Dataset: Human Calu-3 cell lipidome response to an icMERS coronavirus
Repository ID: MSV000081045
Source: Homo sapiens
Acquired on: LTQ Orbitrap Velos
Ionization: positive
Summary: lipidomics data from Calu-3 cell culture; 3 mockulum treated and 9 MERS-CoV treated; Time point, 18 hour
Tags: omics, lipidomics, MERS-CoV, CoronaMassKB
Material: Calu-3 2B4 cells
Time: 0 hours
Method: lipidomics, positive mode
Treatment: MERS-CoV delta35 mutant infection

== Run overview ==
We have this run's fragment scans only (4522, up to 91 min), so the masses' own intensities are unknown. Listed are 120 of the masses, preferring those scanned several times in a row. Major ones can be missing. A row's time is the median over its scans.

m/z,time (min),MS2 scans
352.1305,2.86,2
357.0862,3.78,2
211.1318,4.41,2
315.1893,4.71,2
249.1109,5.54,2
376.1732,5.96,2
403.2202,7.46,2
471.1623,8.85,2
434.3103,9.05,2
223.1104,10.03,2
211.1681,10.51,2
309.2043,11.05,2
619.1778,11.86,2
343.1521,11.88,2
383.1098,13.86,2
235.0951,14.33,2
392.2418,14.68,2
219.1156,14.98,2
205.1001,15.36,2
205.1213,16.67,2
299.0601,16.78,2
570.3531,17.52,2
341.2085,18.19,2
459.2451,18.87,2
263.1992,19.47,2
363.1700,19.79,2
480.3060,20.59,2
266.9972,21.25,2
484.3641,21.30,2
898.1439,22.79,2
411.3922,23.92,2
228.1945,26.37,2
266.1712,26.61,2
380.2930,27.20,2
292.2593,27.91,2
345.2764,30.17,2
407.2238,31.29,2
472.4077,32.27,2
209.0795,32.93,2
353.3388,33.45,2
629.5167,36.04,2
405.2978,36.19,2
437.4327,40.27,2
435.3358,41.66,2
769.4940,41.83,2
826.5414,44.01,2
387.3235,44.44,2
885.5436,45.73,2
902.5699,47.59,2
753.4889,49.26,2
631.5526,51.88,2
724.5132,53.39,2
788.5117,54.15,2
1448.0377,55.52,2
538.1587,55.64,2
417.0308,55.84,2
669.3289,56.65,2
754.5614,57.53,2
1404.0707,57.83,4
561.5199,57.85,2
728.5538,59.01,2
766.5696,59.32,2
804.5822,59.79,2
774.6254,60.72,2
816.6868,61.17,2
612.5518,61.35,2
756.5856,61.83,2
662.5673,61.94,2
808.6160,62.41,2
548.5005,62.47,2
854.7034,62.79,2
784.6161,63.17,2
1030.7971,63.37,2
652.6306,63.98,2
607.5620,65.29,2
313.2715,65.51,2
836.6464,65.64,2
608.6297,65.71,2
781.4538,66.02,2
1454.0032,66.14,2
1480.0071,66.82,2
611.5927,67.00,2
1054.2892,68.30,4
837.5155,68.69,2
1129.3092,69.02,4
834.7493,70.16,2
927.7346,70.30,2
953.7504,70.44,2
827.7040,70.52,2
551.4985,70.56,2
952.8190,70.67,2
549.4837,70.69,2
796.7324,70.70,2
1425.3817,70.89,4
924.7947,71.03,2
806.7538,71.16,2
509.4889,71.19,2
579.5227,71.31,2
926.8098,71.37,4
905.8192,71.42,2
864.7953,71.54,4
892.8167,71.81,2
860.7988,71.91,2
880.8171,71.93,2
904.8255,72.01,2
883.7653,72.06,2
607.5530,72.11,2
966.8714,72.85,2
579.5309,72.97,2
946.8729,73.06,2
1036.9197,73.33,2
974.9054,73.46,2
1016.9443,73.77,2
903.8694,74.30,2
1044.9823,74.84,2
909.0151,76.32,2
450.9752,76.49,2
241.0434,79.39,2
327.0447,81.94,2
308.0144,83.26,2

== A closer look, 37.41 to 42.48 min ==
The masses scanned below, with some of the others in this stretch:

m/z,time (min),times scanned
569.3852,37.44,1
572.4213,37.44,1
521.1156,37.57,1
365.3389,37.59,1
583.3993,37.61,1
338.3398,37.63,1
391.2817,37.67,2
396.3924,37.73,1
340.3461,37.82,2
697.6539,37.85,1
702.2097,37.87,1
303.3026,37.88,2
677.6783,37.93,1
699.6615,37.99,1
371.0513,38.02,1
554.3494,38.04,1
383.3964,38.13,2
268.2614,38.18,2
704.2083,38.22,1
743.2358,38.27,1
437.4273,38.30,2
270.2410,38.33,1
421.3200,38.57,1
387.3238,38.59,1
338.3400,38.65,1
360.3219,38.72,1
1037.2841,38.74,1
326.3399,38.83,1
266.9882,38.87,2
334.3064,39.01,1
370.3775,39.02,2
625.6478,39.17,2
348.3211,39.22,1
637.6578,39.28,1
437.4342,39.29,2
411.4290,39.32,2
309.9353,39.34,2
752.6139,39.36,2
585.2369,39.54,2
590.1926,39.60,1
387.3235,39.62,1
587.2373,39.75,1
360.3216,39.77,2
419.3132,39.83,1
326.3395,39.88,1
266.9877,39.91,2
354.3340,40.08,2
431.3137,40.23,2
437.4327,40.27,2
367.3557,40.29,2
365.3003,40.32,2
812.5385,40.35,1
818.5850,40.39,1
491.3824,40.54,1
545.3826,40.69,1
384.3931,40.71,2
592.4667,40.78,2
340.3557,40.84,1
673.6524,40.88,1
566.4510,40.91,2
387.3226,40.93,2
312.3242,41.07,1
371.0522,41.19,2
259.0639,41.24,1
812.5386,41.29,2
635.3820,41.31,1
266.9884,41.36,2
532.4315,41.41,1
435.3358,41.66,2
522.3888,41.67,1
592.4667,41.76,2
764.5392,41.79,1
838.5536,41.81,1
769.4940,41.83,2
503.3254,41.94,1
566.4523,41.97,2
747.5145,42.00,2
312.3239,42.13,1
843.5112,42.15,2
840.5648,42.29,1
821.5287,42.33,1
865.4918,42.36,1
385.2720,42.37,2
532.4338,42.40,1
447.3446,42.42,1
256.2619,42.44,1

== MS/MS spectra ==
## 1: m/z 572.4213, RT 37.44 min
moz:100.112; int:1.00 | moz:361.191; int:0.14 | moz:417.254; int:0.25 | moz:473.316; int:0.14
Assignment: Fragments with one fitting formula: 100.112 C6H14N+. Tentative formulas, best first: C35H59NO3P+, score 0.09.

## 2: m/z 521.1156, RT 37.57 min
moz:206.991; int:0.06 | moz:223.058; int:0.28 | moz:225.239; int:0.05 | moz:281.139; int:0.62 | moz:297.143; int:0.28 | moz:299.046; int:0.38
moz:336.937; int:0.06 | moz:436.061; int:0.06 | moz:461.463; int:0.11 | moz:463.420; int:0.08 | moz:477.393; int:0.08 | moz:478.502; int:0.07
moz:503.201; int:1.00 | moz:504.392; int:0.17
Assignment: Reads as siloxane background ion. A better scan would help confirm this.

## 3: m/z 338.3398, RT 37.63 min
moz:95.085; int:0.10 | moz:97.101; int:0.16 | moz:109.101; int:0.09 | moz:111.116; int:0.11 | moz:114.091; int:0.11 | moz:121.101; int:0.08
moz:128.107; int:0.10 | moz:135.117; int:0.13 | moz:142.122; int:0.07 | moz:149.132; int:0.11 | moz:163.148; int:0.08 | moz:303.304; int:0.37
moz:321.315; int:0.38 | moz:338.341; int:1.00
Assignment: C22H43NO, seen as [M+H]+: FA 22:1 amide. The chain is known only by its carbons and double bonds. Belongs to fatty acid amide.
Assigned peaks:
97.101 C7H13+
109.101 C8H13+
111.116 C8H15+
114.091 C6H12NO+
121.101 C9H13+
128.107 C7H14NO+
135.117 C10H15+
142.122 C8H16NO+ (loss of C14H28)
149.132 C11H17+
163.148 C12H19+
303.304 C22H39+ (loss of H2O + NH3)
321.315 C22H41O+ (loss of NH3)
338.341 C22H44NO+ precursor

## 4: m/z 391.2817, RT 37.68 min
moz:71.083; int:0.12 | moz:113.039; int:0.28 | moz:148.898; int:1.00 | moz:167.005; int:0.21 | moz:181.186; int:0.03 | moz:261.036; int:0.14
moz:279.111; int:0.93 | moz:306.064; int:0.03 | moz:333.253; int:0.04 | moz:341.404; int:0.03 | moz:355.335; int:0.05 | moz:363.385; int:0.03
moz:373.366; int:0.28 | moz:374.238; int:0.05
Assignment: Tentative composition C24H39O4+. Much of the strong signal is not assigned to this ion.

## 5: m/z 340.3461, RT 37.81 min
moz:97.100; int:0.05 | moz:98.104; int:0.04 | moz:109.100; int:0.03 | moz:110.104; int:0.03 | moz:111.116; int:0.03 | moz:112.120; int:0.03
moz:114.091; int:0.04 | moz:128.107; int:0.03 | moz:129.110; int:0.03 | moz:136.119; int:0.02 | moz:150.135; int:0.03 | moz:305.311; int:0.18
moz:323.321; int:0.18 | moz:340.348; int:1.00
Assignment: Neutral losses: NH3 to 323.321, H2O + NH3 to 305.311. Fragments with one fitting formula: 128.107 C7H14NO+, 111.116 C8H15+, 109.100 C8H13+, 97.100 C7H13+.

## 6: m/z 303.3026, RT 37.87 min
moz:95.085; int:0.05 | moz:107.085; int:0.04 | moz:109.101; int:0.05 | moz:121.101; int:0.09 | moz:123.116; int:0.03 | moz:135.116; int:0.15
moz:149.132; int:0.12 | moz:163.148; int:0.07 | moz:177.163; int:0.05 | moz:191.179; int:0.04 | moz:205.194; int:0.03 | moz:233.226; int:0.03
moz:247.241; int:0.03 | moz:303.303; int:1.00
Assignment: Ion formula C22H39+; adduct and structure open.
Possible structures for C22H38 [M+H]+ (probability):
CCC=CCC=CCC=CCC=CCCCCCCCCC (in silico), p=0.11
not listed, p=0.89
Assigned peaks:
95.085 C7H11+
107.085 C8H11+ (loss of C14H28)
109.101 C8H13+ (loss of C14H26)
121.101 C9H13+ (loss of C13H26)
123.116 C9H15+ (loss of C13H24)
135.116 C10H15+ (loss of C12H24)
149.132 C11H17+ (loss of C11H22)
163.148 C12H19+ (loss of C10H20)
177.163 C13H21+ (loss of C9H18)
191.179 C14H23+ (loss of C8H16)
205.194 C15H25+ (loss of C7H14)
233.226 C17H29+ (loss of C5H10)
247.241 C18H31+ (loss of C4H8)
303.303 C22H39+ precursor

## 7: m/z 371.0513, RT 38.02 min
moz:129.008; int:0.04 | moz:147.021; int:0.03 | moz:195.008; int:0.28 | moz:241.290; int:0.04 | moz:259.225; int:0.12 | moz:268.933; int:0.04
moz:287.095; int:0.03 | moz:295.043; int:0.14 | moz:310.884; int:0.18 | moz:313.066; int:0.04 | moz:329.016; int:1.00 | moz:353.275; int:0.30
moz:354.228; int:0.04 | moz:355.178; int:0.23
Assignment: Reads as metal adduct ion. A better scan would help confirm this.

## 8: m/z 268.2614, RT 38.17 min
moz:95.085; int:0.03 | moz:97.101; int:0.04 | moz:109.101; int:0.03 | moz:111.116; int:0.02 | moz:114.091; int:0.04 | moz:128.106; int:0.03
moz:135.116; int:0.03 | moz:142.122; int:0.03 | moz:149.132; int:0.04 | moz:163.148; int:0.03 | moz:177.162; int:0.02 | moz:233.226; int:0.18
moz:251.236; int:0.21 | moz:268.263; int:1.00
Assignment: Ion formula C17H34NO+; adduct and structure open.
Assigned peaks:
95.085 C7H11+ (loss of C10H23NO)
97.101 C7H13+ (loss of C10H21NO)
109.101 C8H13+ (loss of C9H21NO)
111.116 C8H15+ (loss of C9H19NO)
114.091 C6H12NO+ (loss of C11H22)
128.106 C7H14NO+ (loss of C10H20)
135.116 C10H15+
142.122 C8H16NO+ (loss of C9H18)
233.226 C17H29+ (loss of H2O + NH3)
251.236 C17H31O+ (loss of NH3)
268.263 C17H34NO+ precursor

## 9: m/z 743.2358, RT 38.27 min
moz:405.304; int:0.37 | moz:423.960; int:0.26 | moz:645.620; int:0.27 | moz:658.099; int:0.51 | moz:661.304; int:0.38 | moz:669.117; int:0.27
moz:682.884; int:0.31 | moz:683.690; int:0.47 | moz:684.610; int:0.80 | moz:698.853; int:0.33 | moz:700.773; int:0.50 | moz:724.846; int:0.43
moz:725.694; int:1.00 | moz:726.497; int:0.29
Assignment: Tentative composition C33H43O19+. Much of the strong signal is not assigned to this ion.

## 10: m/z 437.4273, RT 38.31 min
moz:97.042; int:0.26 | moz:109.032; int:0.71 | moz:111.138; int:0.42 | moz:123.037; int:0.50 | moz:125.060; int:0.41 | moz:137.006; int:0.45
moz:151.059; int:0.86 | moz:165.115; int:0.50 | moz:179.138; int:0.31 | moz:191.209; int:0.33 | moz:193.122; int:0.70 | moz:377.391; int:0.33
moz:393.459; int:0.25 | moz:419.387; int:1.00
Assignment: Fragments with one fitting formula: 125.060 C7H9O2+.

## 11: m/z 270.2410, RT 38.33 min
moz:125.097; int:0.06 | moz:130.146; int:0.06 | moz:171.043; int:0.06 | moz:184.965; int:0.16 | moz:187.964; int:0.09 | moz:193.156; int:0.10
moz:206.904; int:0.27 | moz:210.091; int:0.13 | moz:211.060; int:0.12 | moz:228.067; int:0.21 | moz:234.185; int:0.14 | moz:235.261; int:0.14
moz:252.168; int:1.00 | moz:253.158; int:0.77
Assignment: Tentative composition C16H32NO2+. Much of the strong signal is not assigned to this ion.

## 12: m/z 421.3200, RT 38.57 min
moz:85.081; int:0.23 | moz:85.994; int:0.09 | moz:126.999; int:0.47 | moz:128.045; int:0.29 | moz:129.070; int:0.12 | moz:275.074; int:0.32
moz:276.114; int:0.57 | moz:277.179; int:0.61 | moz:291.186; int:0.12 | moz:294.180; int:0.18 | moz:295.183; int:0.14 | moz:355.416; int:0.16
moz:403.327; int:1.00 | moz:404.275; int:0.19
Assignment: Fragments with one fitting formula: 129.070 C10H9+.

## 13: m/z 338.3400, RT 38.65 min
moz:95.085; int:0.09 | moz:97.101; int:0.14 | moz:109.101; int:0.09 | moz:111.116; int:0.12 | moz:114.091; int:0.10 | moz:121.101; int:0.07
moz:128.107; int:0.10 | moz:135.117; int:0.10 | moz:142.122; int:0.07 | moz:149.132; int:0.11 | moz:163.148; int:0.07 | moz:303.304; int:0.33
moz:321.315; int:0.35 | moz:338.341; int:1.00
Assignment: C22H43NO, seen as [M+H]+: FA 22:1 amide. Double-bond position and branching are not determined.
Assigned peaks:
97.101 C7H13+
109.101 C8H13+
111.116 C8H15+
114.091 C6H12NO+
121.101 C9H13+
128.107 C7H14NO+
135.117 C10H15+
142.122 C8H16NO+ (loss of C14H28)
149.132 C11H17+
163.148 C12H19+
303.304 C22H39+ (loss of H2O + NH3)
321.315 C22H41O+ (loss of NH3)
338.341 C22H44NO+ precursor

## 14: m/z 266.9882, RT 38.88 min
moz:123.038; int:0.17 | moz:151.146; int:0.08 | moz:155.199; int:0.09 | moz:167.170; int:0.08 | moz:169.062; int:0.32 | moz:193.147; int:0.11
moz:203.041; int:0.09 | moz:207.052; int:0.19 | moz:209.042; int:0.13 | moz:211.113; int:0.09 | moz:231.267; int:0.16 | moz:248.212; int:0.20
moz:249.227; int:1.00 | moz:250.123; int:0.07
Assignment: Reads as inorganic or metal-containing ion. A better scan would help confirm this.

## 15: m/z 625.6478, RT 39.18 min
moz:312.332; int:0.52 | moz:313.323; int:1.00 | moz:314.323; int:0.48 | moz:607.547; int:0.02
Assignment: Tentative composition C40H83N2O2+. What was isolated is the M+2 isotope of that ion.

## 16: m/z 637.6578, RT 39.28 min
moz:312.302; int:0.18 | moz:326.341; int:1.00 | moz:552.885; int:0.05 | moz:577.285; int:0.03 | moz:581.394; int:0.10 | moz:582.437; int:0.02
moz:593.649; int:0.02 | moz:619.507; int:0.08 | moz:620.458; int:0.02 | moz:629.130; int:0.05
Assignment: Tentative formulas, best first: C41H85N2O2+, score 0.14.

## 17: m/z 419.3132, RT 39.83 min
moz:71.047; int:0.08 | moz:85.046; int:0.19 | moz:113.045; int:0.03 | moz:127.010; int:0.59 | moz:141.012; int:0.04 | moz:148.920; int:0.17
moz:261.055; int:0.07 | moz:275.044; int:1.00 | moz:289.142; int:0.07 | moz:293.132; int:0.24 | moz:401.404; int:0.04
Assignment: Tentative composition C26H43O4+. A better scan would help confirm this. Much of the strong signal is not assigned to this ion.

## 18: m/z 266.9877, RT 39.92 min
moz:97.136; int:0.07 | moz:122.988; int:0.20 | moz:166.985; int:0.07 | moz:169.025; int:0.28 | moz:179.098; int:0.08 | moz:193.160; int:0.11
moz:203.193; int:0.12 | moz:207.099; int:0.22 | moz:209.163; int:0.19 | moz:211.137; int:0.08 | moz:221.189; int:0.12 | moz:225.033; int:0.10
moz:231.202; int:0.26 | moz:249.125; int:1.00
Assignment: Reads as inorganic or metal-containing ion. A better scan would help confirm this.

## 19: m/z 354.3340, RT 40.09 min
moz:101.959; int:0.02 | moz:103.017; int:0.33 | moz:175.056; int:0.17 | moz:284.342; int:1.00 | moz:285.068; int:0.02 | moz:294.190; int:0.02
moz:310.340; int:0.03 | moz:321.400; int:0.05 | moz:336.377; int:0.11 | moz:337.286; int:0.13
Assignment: Tentative composition C22H44NO2+. A better scan would help confirm this.

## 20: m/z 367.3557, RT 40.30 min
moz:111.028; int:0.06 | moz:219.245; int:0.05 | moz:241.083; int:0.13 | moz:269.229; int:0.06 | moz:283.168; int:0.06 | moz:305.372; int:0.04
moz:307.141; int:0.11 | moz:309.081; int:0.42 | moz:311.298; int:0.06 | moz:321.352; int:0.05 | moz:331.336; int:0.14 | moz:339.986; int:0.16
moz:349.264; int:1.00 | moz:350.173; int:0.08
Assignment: Tentative composition C24H47O2+. A better scan would help confirm this. Much of the strong signal is not assigned to this ion.

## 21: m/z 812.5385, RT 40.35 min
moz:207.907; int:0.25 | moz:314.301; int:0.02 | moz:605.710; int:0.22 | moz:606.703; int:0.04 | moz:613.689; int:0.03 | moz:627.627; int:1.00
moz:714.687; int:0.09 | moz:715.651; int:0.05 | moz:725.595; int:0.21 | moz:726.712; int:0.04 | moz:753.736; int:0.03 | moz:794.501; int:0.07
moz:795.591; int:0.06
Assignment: Tentative composition C44H79NO10P+. Much of the strong signal is not assigned to this ion.

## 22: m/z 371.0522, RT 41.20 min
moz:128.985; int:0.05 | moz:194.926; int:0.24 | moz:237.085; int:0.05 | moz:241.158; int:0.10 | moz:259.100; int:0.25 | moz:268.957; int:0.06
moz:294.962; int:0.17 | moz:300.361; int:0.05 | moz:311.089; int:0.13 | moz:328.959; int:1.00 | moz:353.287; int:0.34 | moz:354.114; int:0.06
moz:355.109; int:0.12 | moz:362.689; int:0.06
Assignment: Reads as metal adduct ion. A better scan would help confirm this.

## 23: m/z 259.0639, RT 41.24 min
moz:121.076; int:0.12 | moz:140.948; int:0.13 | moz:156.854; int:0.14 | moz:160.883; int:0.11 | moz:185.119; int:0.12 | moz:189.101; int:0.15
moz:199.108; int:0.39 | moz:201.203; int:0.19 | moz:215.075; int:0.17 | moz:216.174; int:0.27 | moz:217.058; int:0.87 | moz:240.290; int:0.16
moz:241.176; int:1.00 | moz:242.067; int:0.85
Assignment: Neutral losses: CO2 to 215.075. Fragments with one fitting formula: 121.076 C7H9N2+.

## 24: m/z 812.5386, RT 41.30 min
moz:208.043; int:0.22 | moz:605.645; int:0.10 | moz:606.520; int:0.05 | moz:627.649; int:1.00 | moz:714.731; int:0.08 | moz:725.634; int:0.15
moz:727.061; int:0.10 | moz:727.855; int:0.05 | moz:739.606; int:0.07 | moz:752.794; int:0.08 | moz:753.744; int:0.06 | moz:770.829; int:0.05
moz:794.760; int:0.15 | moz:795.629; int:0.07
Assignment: Tentative composition C44H79NO10P+. Much of the strong signal is not assigned to this ion.

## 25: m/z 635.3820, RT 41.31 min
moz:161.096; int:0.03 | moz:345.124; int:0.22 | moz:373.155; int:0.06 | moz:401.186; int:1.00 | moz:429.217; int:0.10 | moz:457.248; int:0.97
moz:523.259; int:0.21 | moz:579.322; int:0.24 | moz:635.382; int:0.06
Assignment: Neutral losses: C4H8 to 579.322. Tentative formulas, best first: C39H56O5P+, score 0.43.

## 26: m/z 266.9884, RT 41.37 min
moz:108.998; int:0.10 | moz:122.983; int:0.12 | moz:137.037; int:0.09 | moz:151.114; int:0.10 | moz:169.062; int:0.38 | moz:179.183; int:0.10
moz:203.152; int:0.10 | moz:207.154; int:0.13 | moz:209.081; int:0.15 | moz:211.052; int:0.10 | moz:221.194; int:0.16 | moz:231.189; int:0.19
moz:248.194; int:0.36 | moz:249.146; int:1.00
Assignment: Reads as inorganic or metal-containing ion. A better scan would help confirm this.

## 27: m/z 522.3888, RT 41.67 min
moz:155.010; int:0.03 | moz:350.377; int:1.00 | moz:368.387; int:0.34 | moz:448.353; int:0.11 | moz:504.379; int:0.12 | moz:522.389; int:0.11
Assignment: A weak lead: LPE O-22:1, C27H56NO6P, [M+H]+.
Assigned peaks:
350.377 C24H48N+ (loss of C3H9O6P)
368.387 C24H50NO+ (loss of C3H7O5P)
448.353 C24H51NO4P+ (loss of C3H6O2)
504.379 C27H55NO5P+ (loss of H2O)
522.389 C27H57NO6P+ precursor

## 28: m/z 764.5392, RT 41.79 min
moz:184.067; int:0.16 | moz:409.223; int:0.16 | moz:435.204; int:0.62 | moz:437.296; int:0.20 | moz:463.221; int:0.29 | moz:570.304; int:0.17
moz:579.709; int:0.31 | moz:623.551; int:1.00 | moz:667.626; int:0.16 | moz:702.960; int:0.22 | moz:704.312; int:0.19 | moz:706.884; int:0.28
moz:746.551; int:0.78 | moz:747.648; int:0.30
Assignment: Tentative composition C40H79NO10P+. Much of the strong signal is not assigned to this ion.

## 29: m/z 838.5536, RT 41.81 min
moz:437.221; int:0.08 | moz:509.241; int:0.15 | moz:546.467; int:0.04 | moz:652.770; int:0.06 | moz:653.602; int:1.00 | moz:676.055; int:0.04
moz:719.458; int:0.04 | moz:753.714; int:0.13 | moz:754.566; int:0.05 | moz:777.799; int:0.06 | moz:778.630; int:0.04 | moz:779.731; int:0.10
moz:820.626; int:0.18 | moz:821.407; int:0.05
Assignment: Tentative composition C46H81NO10P+. Class: Glycerophospholipids.
Assigned peaks:
546.467 C38H60NO+

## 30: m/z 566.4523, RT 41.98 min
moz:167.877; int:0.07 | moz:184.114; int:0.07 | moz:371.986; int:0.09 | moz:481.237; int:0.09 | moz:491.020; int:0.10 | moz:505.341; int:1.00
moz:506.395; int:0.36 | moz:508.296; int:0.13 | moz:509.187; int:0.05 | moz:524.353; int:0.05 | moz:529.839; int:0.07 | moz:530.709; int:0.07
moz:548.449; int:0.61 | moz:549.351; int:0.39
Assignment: Ion formula C30H65NO6P+; adduct and structure open. A better scan would help confirm this.

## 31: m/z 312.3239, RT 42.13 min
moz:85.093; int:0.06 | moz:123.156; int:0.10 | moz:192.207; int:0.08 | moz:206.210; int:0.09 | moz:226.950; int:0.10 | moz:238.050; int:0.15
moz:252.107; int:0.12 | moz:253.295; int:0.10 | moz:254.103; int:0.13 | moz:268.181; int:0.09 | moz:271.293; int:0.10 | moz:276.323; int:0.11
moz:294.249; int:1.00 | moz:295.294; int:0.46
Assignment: Tentative composition C20H42NO+.

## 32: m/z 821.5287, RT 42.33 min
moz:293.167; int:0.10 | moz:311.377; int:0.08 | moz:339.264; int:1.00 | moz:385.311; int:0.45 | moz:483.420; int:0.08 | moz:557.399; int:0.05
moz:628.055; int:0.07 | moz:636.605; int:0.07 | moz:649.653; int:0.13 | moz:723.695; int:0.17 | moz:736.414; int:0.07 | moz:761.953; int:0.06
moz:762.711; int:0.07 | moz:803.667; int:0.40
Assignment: Tentative composition C46H78O10P+.
Assigned peaks:
339.264 C17H40O4P+
385.311 C26H41O2+
483.420 C33H55O2+

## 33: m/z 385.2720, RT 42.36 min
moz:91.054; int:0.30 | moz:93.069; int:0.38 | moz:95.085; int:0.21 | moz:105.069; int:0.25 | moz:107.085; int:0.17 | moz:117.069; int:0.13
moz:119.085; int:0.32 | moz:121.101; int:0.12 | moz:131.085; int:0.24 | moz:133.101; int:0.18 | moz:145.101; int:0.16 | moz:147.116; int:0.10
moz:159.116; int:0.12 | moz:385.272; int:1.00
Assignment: Ion formula C25H37O3+; adduct and structure open.
Assigned peaks:
91.054 C7H7+
93.069 C7H9+
95.085 C7H11+
105.069 C8H9+
107.085 C8H11+
117.069 C9H9+
119.085 C9H11+
121.101 C9H13+
131.085 C10H11+
133.101 C10H13+
145.101 C11H13+
147.116 C11H15+
159.116 C12H15+
385.272 C25H37O3+ precursor

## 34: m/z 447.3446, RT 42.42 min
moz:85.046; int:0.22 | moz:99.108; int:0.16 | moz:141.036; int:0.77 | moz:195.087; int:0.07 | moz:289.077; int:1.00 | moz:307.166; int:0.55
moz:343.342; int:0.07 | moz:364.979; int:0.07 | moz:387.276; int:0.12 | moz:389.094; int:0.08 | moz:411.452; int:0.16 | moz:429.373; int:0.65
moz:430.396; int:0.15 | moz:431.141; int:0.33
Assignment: Tentative composition C28H47O4+. A better scan would help confirm this. Much of the strong signal is not assigned to this ion.

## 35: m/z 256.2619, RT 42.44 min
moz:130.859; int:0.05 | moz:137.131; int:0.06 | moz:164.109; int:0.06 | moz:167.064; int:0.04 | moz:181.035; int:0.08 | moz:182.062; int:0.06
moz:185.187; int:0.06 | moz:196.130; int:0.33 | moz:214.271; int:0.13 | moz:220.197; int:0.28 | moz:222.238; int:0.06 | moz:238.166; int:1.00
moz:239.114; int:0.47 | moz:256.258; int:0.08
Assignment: Tentative composition C16H34NO+. Much of the strong signal is not assigned to this ion.

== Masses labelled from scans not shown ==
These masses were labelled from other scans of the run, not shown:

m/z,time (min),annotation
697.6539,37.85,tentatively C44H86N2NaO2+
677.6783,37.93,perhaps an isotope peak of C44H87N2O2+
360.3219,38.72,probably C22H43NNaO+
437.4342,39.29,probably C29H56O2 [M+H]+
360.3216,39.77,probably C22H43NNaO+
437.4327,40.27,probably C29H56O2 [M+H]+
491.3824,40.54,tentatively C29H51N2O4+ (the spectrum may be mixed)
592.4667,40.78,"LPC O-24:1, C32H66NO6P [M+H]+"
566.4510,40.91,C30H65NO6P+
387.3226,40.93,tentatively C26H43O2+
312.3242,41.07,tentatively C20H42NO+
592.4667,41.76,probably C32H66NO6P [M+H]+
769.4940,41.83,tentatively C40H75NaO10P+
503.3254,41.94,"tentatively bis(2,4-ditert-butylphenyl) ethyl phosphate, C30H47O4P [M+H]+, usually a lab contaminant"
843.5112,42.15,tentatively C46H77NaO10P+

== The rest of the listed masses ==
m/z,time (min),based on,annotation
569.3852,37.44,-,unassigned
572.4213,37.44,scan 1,unassigned
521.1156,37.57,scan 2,probably a siloxane background ion
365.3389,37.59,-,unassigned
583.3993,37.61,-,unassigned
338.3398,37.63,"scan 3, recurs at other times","putatively FA 22:1 amide, C22H43NO [M+H]+, usually a lab contaminant (perhaps background, or a peak's tail)"
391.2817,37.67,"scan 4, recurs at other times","tentatively C24H39O4+ (the spectrum may be mixed) (perhaps background, or a peak's tail)"
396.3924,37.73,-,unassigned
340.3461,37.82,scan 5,unassigned
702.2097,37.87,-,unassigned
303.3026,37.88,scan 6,C22H39+
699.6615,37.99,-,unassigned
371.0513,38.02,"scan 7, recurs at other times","probably a metal adduct ion (perhaps background, or a peak's tail)"
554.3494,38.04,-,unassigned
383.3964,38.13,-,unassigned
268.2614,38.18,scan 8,C17H34NO+
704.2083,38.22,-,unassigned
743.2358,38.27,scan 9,tentatively C33H43O19+ (the spectrum may be mixed)
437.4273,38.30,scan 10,unassigned
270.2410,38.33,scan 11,tentatively C16H32NO2+ (the spectrum may be mixed)
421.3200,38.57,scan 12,unassigned
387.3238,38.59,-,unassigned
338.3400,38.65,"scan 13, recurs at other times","putatively FA 22:1 amide, C22H43NO [M+H]+, usually a lab contaminant (perhaps background, or a peak's tail)"
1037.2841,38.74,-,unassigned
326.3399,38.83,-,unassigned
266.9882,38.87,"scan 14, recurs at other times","probably an inorganic or metal-containing ion (perhaps background, or a peak's tail)"
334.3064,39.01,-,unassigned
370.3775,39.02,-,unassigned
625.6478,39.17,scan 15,perhaps an isotope peak of C40H83N2O2+
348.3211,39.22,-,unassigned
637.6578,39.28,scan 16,unassigned
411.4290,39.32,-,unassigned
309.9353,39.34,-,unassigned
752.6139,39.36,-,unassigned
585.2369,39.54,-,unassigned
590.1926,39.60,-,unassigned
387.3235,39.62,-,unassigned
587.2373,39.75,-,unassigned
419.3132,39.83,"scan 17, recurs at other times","tentatively C26H43O4+ (the spectrum may be mixed) (perhaps background, or a peak's tail)"
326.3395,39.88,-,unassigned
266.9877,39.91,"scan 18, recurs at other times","probably an inorganic or metal-containing ion (perhaps background, or a peak's tail)"
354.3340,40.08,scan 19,tentatively C22H44NO2+
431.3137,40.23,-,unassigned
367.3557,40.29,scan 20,tentatively C24H47O2+ (the spectrum may be mixed)
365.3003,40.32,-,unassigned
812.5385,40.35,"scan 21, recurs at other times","tentatively C44H79NO10P+ (the spectrum may be mixed) (perhaps background, or a peak's tail)"
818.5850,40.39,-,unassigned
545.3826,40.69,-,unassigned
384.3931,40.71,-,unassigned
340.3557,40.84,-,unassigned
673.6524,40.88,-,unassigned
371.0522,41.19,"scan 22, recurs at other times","probably a metal adduct ion (perhaps background, or a peak's tail)"
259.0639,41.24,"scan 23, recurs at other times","unassigned (perhaps background, or a peak's tail)"
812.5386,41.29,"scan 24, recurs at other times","tentatively C44H79NO10P+ (the spectrum may be mixed) (perhaps background, or a peak's tail)"
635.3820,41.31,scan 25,unassigned
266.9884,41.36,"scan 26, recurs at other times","probably an inorganic or metal-containing ion (perhaps background, or a peak's tail)"
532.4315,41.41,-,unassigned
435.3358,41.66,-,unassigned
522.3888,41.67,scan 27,"tentatively LPE O-22:1, C27H56NO6P [M+H]+"
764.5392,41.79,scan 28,tentatively C40H79NO10P+ (the spectrum may be mixed)
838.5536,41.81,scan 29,tentatively C46H81NO10P+
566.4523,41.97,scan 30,probably C30H65NO6P+
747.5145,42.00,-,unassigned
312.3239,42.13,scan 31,tentatively C20H42NO+
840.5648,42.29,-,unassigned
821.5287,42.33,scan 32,tentatively C46H78O10P+
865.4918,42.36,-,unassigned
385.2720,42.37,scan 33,C25H37O3+
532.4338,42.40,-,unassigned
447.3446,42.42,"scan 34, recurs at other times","tentatively C28H47O4+ (the spectrum may be mixed) (perhaps background, or a peak's tail)"
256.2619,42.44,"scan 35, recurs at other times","tentatively C16H34NO+ (the spectrum may be mixed) (perhaps background, or a peak's tail)"